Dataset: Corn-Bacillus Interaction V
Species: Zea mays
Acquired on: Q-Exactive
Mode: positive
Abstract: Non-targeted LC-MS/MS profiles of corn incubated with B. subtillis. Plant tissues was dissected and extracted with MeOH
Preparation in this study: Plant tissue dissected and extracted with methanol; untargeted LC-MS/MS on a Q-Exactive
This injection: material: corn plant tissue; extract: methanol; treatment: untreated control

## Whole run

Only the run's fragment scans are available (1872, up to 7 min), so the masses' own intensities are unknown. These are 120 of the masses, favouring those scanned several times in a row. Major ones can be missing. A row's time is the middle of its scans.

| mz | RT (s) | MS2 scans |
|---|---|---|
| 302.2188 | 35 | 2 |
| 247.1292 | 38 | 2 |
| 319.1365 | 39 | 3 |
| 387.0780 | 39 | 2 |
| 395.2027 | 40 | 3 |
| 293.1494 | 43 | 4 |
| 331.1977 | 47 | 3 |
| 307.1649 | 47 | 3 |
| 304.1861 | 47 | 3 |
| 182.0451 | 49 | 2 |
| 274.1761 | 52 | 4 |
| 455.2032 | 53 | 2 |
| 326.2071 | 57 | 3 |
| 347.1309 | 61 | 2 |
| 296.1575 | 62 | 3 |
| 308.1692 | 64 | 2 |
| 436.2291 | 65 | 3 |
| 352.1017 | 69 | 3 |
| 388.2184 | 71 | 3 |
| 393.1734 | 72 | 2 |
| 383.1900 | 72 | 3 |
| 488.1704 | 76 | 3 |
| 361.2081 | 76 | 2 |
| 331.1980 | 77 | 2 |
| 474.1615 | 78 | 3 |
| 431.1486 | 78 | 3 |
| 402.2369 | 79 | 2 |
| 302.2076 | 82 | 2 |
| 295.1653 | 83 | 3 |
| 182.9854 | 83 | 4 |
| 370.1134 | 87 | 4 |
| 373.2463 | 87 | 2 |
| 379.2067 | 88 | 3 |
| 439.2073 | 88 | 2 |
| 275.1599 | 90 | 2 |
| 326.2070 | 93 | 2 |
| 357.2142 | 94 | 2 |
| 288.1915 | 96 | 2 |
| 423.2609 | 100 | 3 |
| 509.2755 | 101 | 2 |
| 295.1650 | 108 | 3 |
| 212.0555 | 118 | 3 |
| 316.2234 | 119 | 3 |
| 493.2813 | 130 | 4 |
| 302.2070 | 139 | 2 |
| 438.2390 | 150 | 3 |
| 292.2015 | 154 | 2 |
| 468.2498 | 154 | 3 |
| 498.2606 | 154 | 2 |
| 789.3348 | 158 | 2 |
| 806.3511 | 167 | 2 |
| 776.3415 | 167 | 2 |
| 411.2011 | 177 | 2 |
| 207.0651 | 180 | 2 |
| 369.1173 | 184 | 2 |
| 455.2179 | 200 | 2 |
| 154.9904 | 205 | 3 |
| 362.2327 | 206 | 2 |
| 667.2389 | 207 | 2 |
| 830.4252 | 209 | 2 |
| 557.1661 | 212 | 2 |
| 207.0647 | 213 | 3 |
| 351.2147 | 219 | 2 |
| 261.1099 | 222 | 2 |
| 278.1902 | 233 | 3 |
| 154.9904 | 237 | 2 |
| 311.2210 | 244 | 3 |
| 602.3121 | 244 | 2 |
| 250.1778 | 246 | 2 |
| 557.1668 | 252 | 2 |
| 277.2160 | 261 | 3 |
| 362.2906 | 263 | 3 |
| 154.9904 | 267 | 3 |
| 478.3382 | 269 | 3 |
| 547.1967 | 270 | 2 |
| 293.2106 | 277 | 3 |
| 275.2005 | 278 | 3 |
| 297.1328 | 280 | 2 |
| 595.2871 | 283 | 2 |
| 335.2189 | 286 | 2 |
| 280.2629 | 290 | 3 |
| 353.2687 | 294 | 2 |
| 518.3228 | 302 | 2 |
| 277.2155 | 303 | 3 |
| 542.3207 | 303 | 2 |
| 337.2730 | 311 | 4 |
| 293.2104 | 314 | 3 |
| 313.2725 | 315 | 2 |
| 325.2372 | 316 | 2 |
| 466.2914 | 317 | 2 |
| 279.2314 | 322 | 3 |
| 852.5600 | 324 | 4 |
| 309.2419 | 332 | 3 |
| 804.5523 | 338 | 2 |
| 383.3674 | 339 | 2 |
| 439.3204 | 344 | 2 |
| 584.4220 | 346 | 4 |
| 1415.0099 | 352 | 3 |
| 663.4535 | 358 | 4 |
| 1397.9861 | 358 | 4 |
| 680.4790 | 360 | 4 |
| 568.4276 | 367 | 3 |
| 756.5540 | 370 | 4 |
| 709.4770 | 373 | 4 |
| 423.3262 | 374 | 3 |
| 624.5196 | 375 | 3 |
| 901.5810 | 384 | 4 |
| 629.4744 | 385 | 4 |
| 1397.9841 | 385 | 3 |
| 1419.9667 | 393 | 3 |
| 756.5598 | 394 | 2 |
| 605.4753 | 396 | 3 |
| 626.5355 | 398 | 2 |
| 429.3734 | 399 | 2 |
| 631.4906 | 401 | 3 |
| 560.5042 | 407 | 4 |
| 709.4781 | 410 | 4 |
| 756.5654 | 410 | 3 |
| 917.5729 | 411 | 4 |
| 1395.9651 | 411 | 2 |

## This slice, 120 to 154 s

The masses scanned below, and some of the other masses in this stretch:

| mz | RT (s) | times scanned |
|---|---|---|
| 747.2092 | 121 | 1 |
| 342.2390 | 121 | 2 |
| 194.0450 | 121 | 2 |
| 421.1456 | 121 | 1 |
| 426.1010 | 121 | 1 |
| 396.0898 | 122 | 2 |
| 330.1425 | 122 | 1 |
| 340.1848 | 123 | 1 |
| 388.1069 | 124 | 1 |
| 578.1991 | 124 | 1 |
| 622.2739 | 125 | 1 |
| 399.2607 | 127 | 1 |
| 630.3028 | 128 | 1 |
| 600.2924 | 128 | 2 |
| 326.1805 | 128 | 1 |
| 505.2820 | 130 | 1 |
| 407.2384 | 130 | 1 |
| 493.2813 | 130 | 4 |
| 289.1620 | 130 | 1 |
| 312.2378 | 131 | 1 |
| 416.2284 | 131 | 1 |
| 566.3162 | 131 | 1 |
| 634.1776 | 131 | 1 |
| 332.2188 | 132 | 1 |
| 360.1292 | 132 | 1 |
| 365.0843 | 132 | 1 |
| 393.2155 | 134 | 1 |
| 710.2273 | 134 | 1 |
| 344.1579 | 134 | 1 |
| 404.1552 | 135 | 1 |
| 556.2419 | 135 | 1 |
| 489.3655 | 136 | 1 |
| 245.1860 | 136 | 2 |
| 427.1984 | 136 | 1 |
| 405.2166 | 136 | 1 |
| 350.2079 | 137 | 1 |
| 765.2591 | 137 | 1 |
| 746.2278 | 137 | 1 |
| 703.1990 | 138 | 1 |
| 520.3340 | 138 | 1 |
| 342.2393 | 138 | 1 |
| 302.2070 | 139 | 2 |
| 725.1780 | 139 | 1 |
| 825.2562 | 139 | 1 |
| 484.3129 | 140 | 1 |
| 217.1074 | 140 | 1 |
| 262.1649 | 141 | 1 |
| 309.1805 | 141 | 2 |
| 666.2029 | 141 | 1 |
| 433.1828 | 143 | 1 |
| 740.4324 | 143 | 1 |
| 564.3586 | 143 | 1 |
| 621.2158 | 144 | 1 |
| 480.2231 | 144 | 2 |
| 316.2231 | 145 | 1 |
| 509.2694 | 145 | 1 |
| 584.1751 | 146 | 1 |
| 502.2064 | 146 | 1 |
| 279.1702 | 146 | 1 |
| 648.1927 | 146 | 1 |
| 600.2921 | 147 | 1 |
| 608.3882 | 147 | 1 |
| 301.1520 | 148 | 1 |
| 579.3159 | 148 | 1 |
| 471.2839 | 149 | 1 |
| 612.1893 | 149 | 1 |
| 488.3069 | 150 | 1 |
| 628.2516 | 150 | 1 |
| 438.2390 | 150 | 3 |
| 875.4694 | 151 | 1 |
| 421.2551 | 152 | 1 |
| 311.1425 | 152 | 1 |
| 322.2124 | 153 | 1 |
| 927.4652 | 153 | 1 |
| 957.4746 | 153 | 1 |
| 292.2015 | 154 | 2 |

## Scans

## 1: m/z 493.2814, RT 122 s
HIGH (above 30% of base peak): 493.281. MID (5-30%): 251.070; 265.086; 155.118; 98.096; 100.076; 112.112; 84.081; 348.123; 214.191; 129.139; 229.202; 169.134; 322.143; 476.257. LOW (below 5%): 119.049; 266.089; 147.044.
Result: Likely formula C28H36N4O4 ([M+H]+, ion C28H37N4O4+).
Chance of each structure for C28H36N4O4 [M+H]+:
  O=C1C2c3cc(ccc3OC2c2ccc(O)cc2)C2CC(O)=NCCCN1CCCCNCCCN2, p=28%
  O=C1CC2NCCCNCCCCN(CCCN1)C(=O)C=Cc1ccc(O)c(c1)Oc1ccc2cc1, p=17%
  O=C1CC2NCCCCNCCCN(CCCN1)C(=O)C1c3cc2ccc3OC1c1ccc(O)cc1, p=5%
  O=C1CC2NCCCNCCCCN(CCCN1)C(=O)C1c3c(cccc32)OC1c1ccc(O)cc1, p=4%
  something else, p=46%
Assigned peaks:
  m/z 493.281 C28H37N4O4+ precursor
  m/z 476.257 C28H34N3O4+
  m/z 348.123 C21H18NO4+
  m/z 322.143 C20H20NO3+
  m/z 265.086 C17H13O3+
  m/z 251.070 C16H11O3+
  m/z 229.202 C11H25N4O+
  m/z 214.191 C11H24N3O+
  m/z 169.134 C9H17N2O+
  m/z 155.118 C8H15N2O+
  m/z 147.044 C9H7O2+
  m/z 129.139 C7H17N2+
  m/z 119.049 C8H7O+
  m/z 112.112 C7H14N+
  m/z 100.076 C5H10NO+
  m/z 98.096 C6H12N+
  m/z 84.081 C5H10N+

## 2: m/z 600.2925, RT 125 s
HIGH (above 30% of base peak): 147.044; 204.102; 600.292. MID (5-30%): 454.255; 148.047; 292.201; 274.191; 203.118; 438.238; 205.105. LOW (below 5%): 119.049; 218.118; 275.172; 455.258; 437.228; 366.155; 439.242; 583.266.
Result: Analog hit: Dicoumaroyl Spermidine | O=C(C=Cc1ccc(O)cc1)NCCCCNCCCNC(=O)C=Cc1ccc(O)cc1 | [M+H]+ | delta +162.0528 | +C6H10O5. Likely C31H41N3O9, observed as [M+H]+. Treat the relationship as a lead only.
Assigned peaks:
  m/z 600.292 C31H42N3O9+ precursor
  m/z 583.266 C31H39N2O9+
  m/z 454.255 C22H36N3O7+
  m/z 438.238 C25H32N3O4+
  m/z 437.228 C22H33N2O7+
  m/z 366.155 C18H24NO7+
  m/z 292.201 C16H26N3O2+
  m/z 274.191 C16H24N3O+
  m/z 204.102 C12H14NO2+
  m/z 203.118 C12H15N2O+
  m/z 147.044 C9H7O2+
  m/z 119.049 C8H7O+

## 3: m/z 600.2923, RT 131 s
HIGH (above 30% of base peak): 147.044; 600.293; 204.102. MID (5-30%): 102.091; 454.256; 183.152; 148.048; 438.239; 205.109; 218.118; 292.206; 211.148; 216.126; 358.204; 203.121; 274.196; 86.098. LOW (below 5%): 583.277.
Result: Likely formula C31H41N3O9 ([M+H]+, ion C31H42N3O9+).
Assigned peaks:
  m/z 600.293 C31H42N3O9+ precursor
  m/z 454.256 C22H36N3O7+
  m/z 438.239 C25H32N3O4+
  m/z 292.206 C21H26N+
  m/z 218.118 C13H16NO2+
  m/z 211.148 C16H19+
  m/z 204.102 C12H14NO2+
  m/z 147.044 C9H7O2+
  m/z 102.091 C5H12NO+
  m/z 86.098 C5H12N+

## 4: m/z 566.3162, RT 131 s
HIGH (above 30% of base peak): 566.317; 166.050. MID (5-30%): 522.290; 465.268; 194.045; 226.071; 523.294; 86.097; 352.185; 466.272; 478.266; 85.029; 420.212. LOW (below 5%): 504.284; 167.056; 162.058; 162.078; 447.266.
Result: Fragments with one fitting formula: 86.097 C5H12N+, 85.029 C4H5O2+. No confident formula. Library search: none.

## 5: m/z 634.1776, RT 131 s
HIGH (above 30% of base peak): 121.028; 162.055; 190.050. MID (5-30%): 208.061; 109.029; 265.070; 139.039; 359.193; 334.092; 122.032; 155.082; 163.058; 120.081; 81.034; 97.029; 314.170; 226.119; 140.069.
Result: Ion formula probably C29H32NO15+. This scan alone may not settle the call.
Assigned peaks:
  m/z 334.092 C16H16NO7+
  m/z 265.070 C13H13O6+
  m/z 208.061 C10H10NO4+
  m/z 190.050 C10H8NO3+
  m/z 162.055 C9H8NO2+
  m/z 139.039 C7H7O3+
  m/z 121.028 C7H5O2+
  m/z 120.081 C8H10N+
  m/z 109.029 C6H5O2+
  m/z 97.029 C5H5O2+
  m/z 81.034 C5H5O+

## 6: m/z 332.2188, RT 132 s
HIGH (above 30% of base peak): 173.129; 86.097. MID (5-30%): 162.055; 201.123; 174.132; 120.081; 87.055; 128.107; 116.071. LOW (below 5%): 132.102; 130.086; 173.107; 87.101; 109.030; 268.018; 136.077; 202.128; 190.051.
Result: Likely formula C15H29N3O5 ([M+H]+, ion C15H30N3O5+).
Chance of each structure for C15H29N3O5 [M+H]+:
  Ser-Ile-Ile, CCC(C)C(NC(=O)C(NC(=O)C(N)CO)C(C)CC)C(=O)O, p=16%
  Ser-Ile-Leu, CCC(C)C(NC(=O)C(N)CO)C(=O)NC(CC(C)C)C(=O)O, p=10%
  Ser-Leu-Leu, CC(C)CC(NC(=O)C(CC(C)C)NC(=O)C(N)CO)C(=O)O, p=4%
  Ser-Leu-Ile, CCC(C)C(NC(=O)C(CC(C)C)NC(=O)C(N)CO)C(=O)O, p=4%
  something else, p=66%
Assigned peaks:
  m/z 201.123 C9H17N2O3+
  m/z 173.129 C8H17N2O2+
  m/z 162.055 C9H8NO2+
  m/z 132.102 C6H14NO2+
  m/z 130.086 C6H12NO2+
  m/z 128.107 C7H14NO+
  m/z 120.081 C8H10N+
  m/z 116.071 C5H10NO2+
  m/z 87.055 C3H7N2O+
  m/z 86.097 C5H12N+

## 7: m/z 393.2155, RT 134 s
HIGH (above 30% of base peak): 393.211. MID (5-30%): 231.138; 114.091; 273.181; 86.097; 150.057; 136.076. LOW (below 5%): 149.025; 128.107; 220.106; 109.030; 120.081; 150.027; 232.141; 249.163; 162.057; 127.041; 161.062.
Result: Fragments with one fitting formula: 128.107 C7H14NO+, 120.081 C8H10N+, 86.097 C5H12N+. No confident formula. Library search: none.

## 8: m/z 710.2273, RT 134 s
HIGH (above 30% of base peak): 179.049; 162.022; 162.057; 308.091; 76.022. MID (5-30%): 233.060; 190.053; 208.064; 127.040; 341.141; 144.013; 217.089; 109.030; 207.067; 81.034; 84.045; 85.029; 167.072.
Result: Fragments with one fitting formula: 85.029 C4H5O2+, 84.045 C4H6NO+, 81.034 C5H5O+. No confident formula. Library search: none.

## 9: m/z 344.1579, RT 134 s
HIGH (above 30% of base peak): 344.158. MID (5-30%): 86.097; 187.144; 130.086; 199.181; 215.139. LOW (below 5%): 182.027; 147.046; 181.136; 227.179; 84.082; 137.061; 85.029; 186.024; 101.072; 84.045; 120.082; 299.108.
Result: Likely formula C16H23N3O4 ([M+Na]+, ion C16H23N3NaO4+). Another ion of the same compound would help confirm this.
Assigned peaks:
  m/z 344.158 C16H23N3NaO4+ precursor
  m/z 215.139 C10H19N2O3+
  m/z 187.144 C9H19N2O2+
  m/z 130.086 C6H12NO2+
  m/z 120.082 C8H10N+
  m/z 101.072 C4H9N2O+
  m/z 86.097 C5H12N+
  m/z 85.029 C4H5O2+
  m/z 84.082 C5H10N+
  m/z 84.045 C4H6NO+

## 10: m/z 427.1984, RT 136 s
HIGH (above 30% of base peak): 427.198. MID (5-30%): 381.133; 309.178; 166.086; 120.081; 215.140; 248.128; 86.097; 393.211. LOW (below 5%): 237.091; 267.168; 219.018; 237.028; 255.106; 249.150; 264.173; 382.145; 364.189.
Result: Precursor loses H2S to 393.211. Fragments with one fitting formula: 120.081 C8H10N+, 86.097 C5H12N+. No confident formula. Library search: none.

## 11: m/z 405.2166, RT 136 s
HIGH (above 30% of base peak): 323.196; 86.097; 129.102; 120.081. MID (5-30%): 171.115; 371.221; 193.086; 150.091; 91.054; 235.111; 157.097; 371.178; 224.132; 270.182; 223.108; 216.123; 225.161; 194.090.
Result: Fragments with one fitting formula: 120.081 C8H10N+, 91.054 C7H7+, 86.097 C5H12N+. No confident formula. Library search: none.

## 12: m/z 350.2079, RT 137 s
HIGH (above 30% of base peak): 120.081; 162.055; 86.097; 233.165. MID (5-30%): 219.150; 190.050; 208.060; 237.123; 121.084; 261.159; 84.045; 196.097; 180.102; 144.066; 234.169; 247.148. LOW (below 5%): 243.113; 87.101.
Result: Ion formula probably C18H28N3O4+.
Chance of each structure for C18H27N3O4 [M+H]+:
  Leu-Phe-Ala, CC(C)CC(N)C(=O)NC(Cc1ccccc1)C(=O)NC(C)C(=O)O, p=16%
  Leu-Ala-Phe, CC(C)CC(N)C(=O)NC(C)C(=O)NC(Cc1ccccc1)C(=O)O, p=8%
  Phe-Leu-Ala, CC(C)CC(NC(=O)C(N)Cc1ccccc1)C(=O)NC(C)C(=O)O, p=7%
  Phe-Ile-Ala, CCC(C)C(NC(=O)C(N)Cc1ccccc1)C(=O)NC(C)C(=O)O, p=4%
  Ile-Phe-Ala, CCC(C)C(N)C(=O)NC(Cc1ccccc1)C(=O)NC(C)C(=O)O, p=4%
  something else, p=61%
Assigned peaks:
  m/z 261.159 C15H21N2O2+
  m/z 237.123 C12H17N2O3+
  m/z 233.165 C14H21N2O+
  m/z 219.150 C13H19N2O+
  m/z 208.060 C10H10NO4+
  m/z 196.097 C10H14NO3+
  m/z 190.050 C10H8NO3+
  m/z 180.102 C10H14NO2+
  m/z 162.055 C9H8NO2+
  m/z 144.066 C6H10NO3+
  m/z 120.081 C8H10N+
  m/z 86.097 C5H12N+
  m/z 84.045 C4H6NO+

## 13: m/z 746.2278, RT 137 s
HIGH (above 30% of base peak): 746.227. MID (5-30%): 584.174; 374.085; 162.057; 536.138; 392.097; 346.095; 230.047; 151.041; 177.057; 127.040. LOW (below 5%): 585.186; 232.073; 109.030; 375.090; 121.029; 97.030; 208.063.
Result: Likely formula C33H41NO17 ([M+Na]+, ion C33H41NNaO17+).
Assigned peaks:
  m/z 746.227 C33H41NNaO17+ precursor
  m/z 584.174 C27H31NNaO12+
  m/z 232.073 C14H11NNaO+
  m/z 177.057 C13H7N+•
  m/z 127.040 C7H6NNa+•
  m/z 121.029 C7H5O2+

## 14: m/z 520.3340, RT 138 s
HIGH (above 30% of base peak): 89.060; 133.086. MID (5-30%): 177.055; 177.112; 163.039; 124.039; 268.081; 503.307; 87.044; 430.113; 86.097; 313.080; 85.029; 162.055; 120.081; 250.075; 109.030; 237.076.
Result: Likely undecaethylene glycol, OCCOCCOCCOCCOCCOCCOCCOCCOCCOCCOCCO (C22H46O12, [M+NH4]+).
Chance of each structure for C22H46O12 [M+NH4]+:
  undecaethylene glycol, OCCOCCOCCOCCOCCOCCOCCOCCOCCOCCOCCO, p=77%
  CCOC(O)COCCOCCOCCOCCOCCOCCOCCOCCOCCO, p=4%
  something else, p=19%
Assigned peaks:
  m/z 503.307 C22H47O12+
  m/z 237.076 C12H13O5+
  m/z 177.112 C8H17O4+ from *CCOCCOCCOCCO
  m/z 177.055 C10H9O3+
  m/z 163.039 C9H7O3+
  m/z 162.055 C9H8NO2+
  m/z 133.086 C6H13O3+ from *CCOCCOCCO
  m/z 89.060 C4H9O2+ from *CCOCCO
  m/z 87.044 C4H7O2+
  m/z 85.029 C4H5O2+

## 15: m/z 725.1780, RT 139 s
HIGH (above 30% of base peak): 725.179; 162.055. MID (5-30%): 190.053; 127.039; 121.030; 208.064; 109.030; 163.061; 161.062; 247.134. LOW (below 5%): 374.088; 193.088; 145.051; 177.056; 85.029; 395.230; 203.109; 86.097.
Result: Fragments with one fitting formula: 86.097 C5H12N+, 85.029 C4H5O2+. No confident formula. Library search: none.

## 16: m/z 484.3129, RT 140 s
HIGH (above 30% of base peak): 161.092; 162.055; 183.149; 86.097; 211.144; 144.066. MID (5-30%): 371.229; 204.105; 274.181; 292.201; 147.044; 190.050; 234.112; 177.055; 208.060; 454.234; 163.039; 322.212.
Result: Fragments with one fitting formula: 144.066 C6H10NO3+, 86.097 C5H12N+. No confident formula. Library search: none.

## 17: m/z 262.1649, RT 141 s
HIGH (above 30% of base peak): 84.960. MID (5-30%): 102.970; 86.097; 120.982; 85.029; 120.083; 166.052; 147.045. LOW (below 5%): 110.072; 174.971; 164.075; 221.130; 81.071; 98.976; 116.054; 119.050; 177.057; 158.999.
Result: Ion formula probably C12H24NO5+. This spectrum alone may not be enough to confirm it. Some main peaks are unassigned, so the spectrum may be mixed.

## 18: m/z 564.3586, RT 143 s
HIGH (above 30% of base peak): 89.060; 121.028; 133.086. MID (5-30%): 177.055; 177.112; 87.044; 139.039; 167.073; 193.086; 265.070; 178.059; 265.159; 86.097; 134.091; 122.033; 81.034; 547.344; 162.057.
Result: Likely dodecaethylene glycol, OCCOCCOCCOCCOCCOCCOCCOCCOCCOCCOCCOCCO (C24H50O13, [M+NH4]+).
Chance of each structure for C24H50O13 [M+NH4]+:
  dodecaethylene glycol, OCCOCCOCCOCCOCCOCCOCCOCCOCCOCCOCCOCCO, p=84%
  something else, p=16%
Assigned peaks:
  m/z 265.159 C19H21O+
  m/z 265.070 C13H13O6+
  m/z 193.086 C11H13O3+
  m/z 177.112 C8H17O4+ from *CCOCCOCCOCCO
  m/z 177.055 C10H9O3+
  m/z 139.039 C7H7O3+
  m/z 133.086 C6H13O3+ from *CCOCCOCCO
  m/z 121.028 C7H5O2+
  m/z 89.060 C4H9O2+ from *CCOCCO
  m/z 87.044 C4H7O2+
  m/z 81.034 C5H5O+

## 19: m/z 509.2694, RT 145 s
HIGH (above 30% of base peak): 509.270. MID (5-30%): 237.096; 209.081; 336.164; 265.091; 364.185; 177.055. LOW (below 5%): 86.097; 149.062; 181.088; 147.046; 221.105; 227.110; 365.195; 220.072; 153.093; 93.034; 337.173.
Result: Fragments with one fitting formula: 93.034 C6H5O+, 86.097 C5H12N+. No confident formula. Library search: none.

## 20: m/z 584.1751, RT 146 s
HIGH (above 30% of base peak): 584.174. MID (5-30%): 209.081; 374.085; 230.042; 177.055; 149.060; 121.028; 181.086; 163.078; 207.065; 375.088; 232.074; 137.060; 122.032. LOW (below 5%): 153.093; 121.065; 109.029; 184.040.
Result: No confident formula. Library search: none.

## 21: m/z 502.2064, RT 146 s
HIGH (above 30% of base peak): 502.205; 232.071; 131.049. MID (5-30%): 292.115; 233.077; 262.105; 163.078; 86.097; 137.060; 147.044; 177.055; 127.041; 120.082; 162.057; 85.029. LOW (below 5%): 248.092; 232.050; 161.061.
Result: Ion formula probably C24H33NNaO9+.
Chance of each structure for C24H33NO9 [M+Na]+:
  COc1cc(C(NCCO)C(CO)Oc2c(OC)cc(C=CCO)cc2OC)cc(OC)c1O (in silico), p=13%
  something else, p=87%
Assigned peaks:
  m/z 502.205 C24H33NNaO9+ precursor
  m/z 292.115 C13H19NNaO5+
  m/z 262.105 C12H17NNaO4+
  m/z 248.092 C13H14NO4+
  m/z 233.077 C11H14NaO4+
  m/z 232.071 C11H13NaO4+•
  m/z 177.055 C10H9O3+
  m/z 161.061 C10H9O2+
  m/z 147.044 C9H7O2+
  m/z 137.060 C8H9O2+
  m/z 131.049 C9H7O+
  m/z 127.041 C9H5N+•
  m/z 86.097 C5H12N+
  m/z 85.029 C4H5O2+

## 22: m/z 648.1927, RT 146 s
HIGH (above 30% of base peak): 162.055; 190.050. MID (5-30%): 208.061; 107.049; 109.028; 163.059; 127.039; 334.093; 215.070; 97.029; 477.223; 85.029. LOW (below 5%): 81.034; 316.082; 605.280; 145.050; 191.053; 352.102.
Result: Likely formula C30H33NO15 ([M+H]+, ion C30H34NO15+).
Assigned peaks:
  m/z 334.093 C16H16NO7+
  m/z 316.082 C16H14NO6+
  m/z 215.070 C13H11O3+
  m/z 208.061 C10H10NO4+
  m/z 190.050 C10H8NO3+
  m/z 162.055 C9H8NO2+
  m/z 127.039 C6H7O3+
  m/z 109.028 C6H5O2+
  m/z 107.049 C7H7O+
  m/z 97.029 C5H5O2+
  m/z 85.029 C4H5O2+
  m/z 81.034 C5H5O+

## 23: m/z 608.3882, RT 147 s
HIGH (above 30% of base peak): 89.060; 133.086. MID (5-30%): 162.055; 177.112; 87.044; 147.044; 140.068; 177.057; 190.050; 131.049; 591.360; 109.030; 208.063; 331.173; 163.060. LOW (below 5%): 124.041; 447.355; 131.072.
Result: Ion formula probably C26H58NO14+. This scan alone may not settle the call.
Assigned peaks:
  m/z 591.360 C26H55O14+
  m/z 331.173 C16H27O7+
  m/z 190.050 C10H8NO3+
  m/z 177.112 C8H17O4+
  m/z 162.055 C9H8NO2+
  m/z 147.044 C9H7O2+
  m/z 133.086 C6H13O3+
  m/z 131.049 C9H7O+
  m/z 109.030 C6H5O2+
  m/z 89.060 C4H9O2+
  m/z 87.044 C4H7O2+

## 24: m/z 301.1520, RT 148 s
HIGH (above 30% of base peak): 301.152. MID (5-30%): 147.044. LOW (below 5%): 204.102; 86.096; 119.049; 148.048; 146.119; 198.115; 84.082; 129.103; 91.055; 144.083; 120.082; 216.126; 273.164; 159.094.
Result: Fragments with one fitting formula: 91.055 C7H7+, 86.096 C5H12N+, 84.082 C5H10N+. No confident formula. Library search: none.

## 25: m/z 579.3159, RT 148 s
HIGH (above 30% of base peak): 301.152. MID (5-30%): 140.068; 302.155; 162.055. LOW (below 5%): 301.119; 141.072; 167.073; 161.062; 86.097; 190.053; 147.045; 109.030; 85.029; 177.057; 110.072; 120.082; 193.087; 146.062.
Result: Ion formula probably C30H44N4NaO6+. Another ion of the same compound would help confirm this.
Assigned peaks:
  m/z 162.055 C9H8NO2+
  m/z 140.068 C5H11NNaO2+

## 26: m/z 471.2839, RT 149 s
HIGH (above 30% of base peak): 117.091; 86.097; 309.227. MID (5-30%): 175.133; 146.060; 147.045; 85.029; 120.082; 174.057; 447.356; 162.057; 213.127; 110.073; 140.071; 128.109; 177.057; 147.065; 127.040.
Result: Fragments with one fitting formula: 86.097 C5H12N+, 85.029 C4H5O2+. No confident formula. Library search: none.

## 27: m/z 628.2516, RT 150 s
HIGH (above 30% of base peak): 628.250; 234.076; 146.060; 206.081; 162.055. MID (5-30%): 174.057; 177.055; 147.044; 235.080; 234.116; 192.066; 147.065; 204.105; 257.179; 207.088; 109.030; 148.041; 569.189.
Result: No confident formula. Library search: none.

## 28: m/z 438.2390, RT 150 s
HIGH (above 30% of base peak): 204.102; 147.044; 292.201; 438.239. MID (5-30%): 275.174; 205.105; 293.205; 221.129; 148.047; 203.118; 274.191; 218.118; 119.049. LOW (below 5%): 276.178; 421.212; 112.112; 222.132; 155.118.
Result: Putatively Dicoumaroyl Spermidine (C25H31N3O4, [M+H]+): O=C(C=Cc1ccc(O)cc1)NCCCCNCCCNC(=O)C=Cc1ccc(O)cc1.
Assigned peaks:
  m/z 438.239 C25H32N3O4+ precursor
  m/z 421.212 C25H29N2O4+
  m/z 292.201 C16H26N3O2+
  m/z 275.174 C16H23N2O2+
  m/z 274.191 C16H24N3O+
  m/z 221.129 C12H17N2O2+ from *NCCCNC(=O)C=Cc1ccc(O)cc1
  m/z 204.102 C12H14NO2+ from *CCCNC(=O)C=Cc1ccc(O)cc1
  m/z 203.118 C12H15N2O+
  m/z 147.044 C9H7O2+ coumaroyl acylium
  m/z 119.049 C8H7O+ from *C=Cc1ccc(O)cc1

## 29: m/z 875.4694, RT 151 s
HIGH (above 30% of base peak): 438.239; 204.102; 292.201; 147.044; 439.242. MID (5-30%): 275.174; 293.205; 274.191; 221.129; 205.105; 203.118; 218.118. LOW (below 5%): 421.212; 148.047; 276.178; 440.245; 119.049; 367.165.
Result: Elutes with scan 28, and together they fit one molecule, C25H31N3O4, as [M+H]+ there and [2M+H]+ here. The ion is then C50H63N6O8+.
Assigned peaks:
  m/z 438.239 C25H32N3O4+
  m/z 292.201 C16H26N3O2+
  m/z 274.191 C16H24N3O+
  m/z 221.129 C12H17N2O2+
  m/z 218.118 C13H16NO2+
  m/z 204.102 C12H14NO2+
  m/z 203.118 C12H15N2O+
  m/z 147.044 C9H7O2+

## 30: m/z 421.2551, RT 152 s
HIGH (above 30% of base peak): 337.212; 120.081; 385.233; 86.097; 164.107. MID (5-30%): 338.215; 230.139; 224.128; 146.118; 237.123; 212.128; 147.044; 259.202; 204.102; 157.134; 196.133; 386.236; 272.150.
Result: Ion formula probably C19H37N2O8+.
Chance of each structure for C19H36N2O8 [M+H]+:
  COC(=O)C(CC(C)C)NC(=O)C(CC(C)C)NCC(=O)C(O)C(O)C(O)CO (in silico), p=15%
  something else, p=85%
Assigned peaks:
  m/z 385.233 C19H33N2O6+
  m/z 337.212 C18H29N2O4+
  m/z 272.150 C13H22NO5+
  m/z 259.202 C13H27N2O3+
  m/z 230.139 C11H20NO4+
  m/z 224.128 C12H18NO3+
  m/z 212.128 C11H18NO3+
  m/z 204.102 C12H14NO2+
  m/z 196.133 C11H18NO2+
  m/z 164.107 C10H14NO+
  m/z 157.134 C8H17N2O+
  m/z 147.044 C9H7O2+
  m/z 146.118 C7H16NO2+
  m/z 120.081 C8H10N+
  m/z 86.097 C5H12N+

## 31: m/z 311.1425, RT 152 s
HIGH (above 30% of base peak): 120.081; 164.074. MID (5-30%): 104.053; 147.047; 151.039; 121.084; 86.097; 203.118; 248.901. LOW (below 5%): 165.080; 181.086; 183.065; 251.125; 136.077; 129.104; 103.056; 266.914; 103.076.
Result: Likely COC(=O)C(CCSC)NC(=O)C(N)Cc1ccccc1 or a close isomer (C15H22N2O3S, [M+H]+).
Assigned peaks:
  m/z 203.118 C12H15N2O+
  m/z 181.086 C10H13O3+
  m/z 164.074 C6H14NO2S+
  m/z 151.039 C8H7O3+
  m/z 147.047 C6H11O2S+
  m/z 120.081 C8H10N+
  m/z 104.053 C4H10NS+
  m/z 86.097 C5H12N+

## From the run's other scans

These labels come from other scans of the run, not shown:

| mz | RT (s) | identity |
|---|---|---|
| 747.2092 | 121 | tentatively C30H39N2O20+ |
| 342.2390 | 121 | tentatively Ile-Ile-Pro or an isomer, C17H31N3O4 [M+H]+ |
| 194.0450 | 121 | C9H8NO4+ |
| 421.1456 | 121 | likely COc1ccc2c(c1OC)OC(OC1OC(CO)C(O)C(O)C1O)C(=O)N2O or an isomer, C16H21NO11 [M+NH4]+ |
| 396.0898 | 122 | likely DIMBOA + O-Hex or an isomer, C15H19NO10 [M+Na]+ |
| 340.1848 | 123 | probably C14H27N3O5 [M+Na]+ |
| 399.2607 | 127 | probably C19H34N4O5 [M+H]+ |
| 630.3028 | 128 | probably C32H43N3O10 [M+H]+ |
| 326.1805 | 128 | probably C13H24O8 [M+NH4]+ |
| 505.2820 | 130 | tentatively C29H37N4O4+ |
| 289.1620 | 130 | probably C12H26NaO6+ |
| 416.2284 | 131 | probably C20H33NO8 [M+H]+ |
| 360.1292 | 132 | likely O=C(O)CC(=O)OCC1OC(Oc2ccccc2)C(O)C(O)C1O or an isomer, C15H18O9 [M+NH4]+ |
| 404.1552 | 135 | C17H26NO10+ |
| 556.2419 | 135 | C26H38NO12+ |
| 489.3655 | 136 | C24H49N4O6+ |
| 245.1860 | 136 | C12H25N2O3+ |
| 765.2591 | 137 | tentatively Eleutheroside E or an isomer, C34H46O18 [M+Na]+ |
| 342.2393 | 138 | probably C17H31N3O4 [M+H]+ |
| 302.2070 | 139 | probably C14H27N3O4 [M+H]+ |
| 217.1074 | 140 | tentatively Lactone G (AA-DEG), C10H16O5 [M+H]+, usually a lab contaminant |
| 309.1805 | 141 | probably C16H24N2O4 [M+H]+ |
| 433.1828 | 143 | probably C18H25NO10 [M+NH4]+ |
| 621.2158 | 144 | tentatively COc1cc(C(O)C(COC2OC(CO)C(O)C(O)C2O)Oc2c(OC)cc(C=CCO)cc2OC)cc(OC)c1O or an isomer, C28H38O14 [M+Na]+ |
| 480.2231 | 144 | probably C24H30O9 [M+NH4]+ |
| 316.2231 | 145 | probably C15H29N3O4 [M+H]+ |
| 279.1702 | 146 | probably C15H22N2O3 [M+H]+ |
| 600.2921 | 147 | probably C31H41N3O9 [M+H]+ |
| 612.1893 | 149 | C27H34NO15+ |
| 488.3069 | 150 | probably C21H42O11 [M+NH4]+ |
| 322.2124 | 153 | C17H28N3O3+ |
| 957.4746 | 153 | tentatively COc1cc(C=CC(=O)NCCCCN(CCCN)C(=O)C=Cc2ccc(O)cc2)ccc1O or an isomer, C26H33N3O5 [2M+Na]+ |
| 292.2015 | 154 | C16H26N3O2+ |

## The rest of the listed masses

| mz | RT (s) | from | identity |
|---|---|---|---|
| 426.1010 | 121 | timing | probably [M+Na]+ of the molecule that gives 421.1456 (C16H21NO11) |
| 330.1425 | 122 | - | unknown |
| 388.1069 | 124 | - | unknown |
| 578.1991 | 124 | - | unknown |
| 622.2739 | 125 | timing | probably [M+Na]+ of the molecule that gives 600.2924 (C31H41N3O9) |
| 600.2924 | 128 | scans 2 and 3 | probably C31H41N3O9 [M+H]+ |
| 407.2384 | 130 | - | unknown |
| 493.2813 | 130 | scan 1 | probably C28H36N4O4 [M+H]+ |
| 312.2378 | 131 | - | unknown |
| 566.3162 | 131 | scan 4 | unknown |
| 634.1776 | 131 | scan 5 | tentatively C29H32NO15+ |
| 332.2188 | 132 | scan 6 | probably C15H29N3O5 [M+H]+ |
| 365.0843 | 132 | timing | probably [M+Na]+ of the molecule that gives 360.1292 (likely O=C(O)CC(=O)OCC1OC(Oc2ccccc2)C(O)C(O)C1O or an isomer) |
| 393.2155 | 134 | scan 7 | unknown |
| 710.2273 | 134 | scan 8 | unknown |
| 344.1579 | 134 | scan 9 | probably C16H23N3O4 [M+Na]+ |
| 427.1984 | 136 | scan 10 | unknown |
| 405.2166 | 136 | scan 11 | unknown |
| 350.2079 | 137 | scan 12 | tentatively C18H28N3O4+ |
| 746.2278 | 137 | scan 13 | probably C33H41NO17 [M+Na]+ |
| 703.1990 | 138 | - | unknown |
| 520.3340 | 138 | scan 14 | likely undecaethylene glycol, C22H46O12 [M+NH4]+, usually a lab contaminant |
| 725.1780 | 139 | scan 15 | unknown |
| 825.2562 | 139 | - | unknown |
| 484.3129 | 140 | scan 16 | unknown |
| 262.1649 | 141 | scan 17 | tentatively C12H24NO5+ (the spectrum may be mixed) |
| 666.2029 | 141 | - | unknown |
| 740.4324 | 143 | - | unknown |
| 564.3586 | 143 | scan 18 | likely dodecaethylene glycol, C24H50O13 [M+NH4]+, usually a lab contaminant |
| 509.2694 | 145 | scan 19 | unknown |
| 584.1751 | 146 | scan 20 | unknown |
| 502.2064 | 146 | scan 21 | tentatively C24H33NNaO9+ |
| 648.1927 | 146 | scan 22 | probably C30H33NO15 [M+H]+ |
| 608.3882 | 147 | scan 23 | tentatively C26H58NO14+ |
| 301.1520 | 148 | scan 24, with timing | probably [M+Na]+ of the molecule that gives 279.1702 (C15H22N2O3) |
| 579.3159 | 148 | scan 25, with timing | probably [2M+Na]+ of the molecule that gives 279.1702 (C15H22N2O3) |
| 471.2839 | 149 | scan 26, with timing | probably [M+H]+ of the molecule that gives 488.3069 (C21H42O11) |
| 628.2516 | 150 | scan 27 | unknown |
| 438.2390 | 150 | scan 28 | putatively Dicoumaroyl Spermidine, C25H31N3O4 [M+H]+ |
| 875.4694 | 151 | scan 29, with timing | probably [2M+H]+ of the molecule that gives 438.2390 (putatively Dicoumaroyl Spermidine) |
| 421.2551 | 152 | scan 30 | tentatively C19H37N2O8+ |
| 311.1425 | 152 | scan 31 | likely COC(=O)C(CCSC)NC(=O)C(N)Cc1ccccc1 or an isomer, C15H22N2O3S [M+H]+ |
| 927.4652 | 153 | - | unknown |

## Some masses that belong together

- At 121 s, 2 masses probably come from one molecule, likely COc1ccc2c(c1OC)OC(OC1OC(CO)C(O)C(O)C1O)C(=O)N2O or an isomer (C16H21NO11): 421.1456 [M+NH4]+ and 426.1010 [M+Na]+.
- At 128 s, 2 masses probably come from one molecule, C31H41N3O9: 600.2924 [M+H]+ and 622.2739 [M+Na]+.
- At 132 s, 2 masses probably come from one molecule, likely O=C(O)CC(=O)OCC1OC(Oc2ccccc2)C(O)C(O)C1O or an isomer (C15H18O9): 360.1292 [M+NH4]+ and 365.0843 [M+Na]+.
- At 146 s, 3 masses probably come from one molecule, C15H22N2O3: 279.1702 [M+H]+, 301.1520 [M+Na]+ and 579.3159 [2M+Na]+.
- At 150 s, 2 masses probably come from one molecule, C21H42O11: 488.3069 [M+NH4]+ and 471.2839 [M+H]+.
- At 150 s, 2 masses probably come from one molecule, putatively Dicoumaroyl Spermidine (C25H31N3O4): 438.2390 [M+H]+ and 875.4694 [2M+H]+.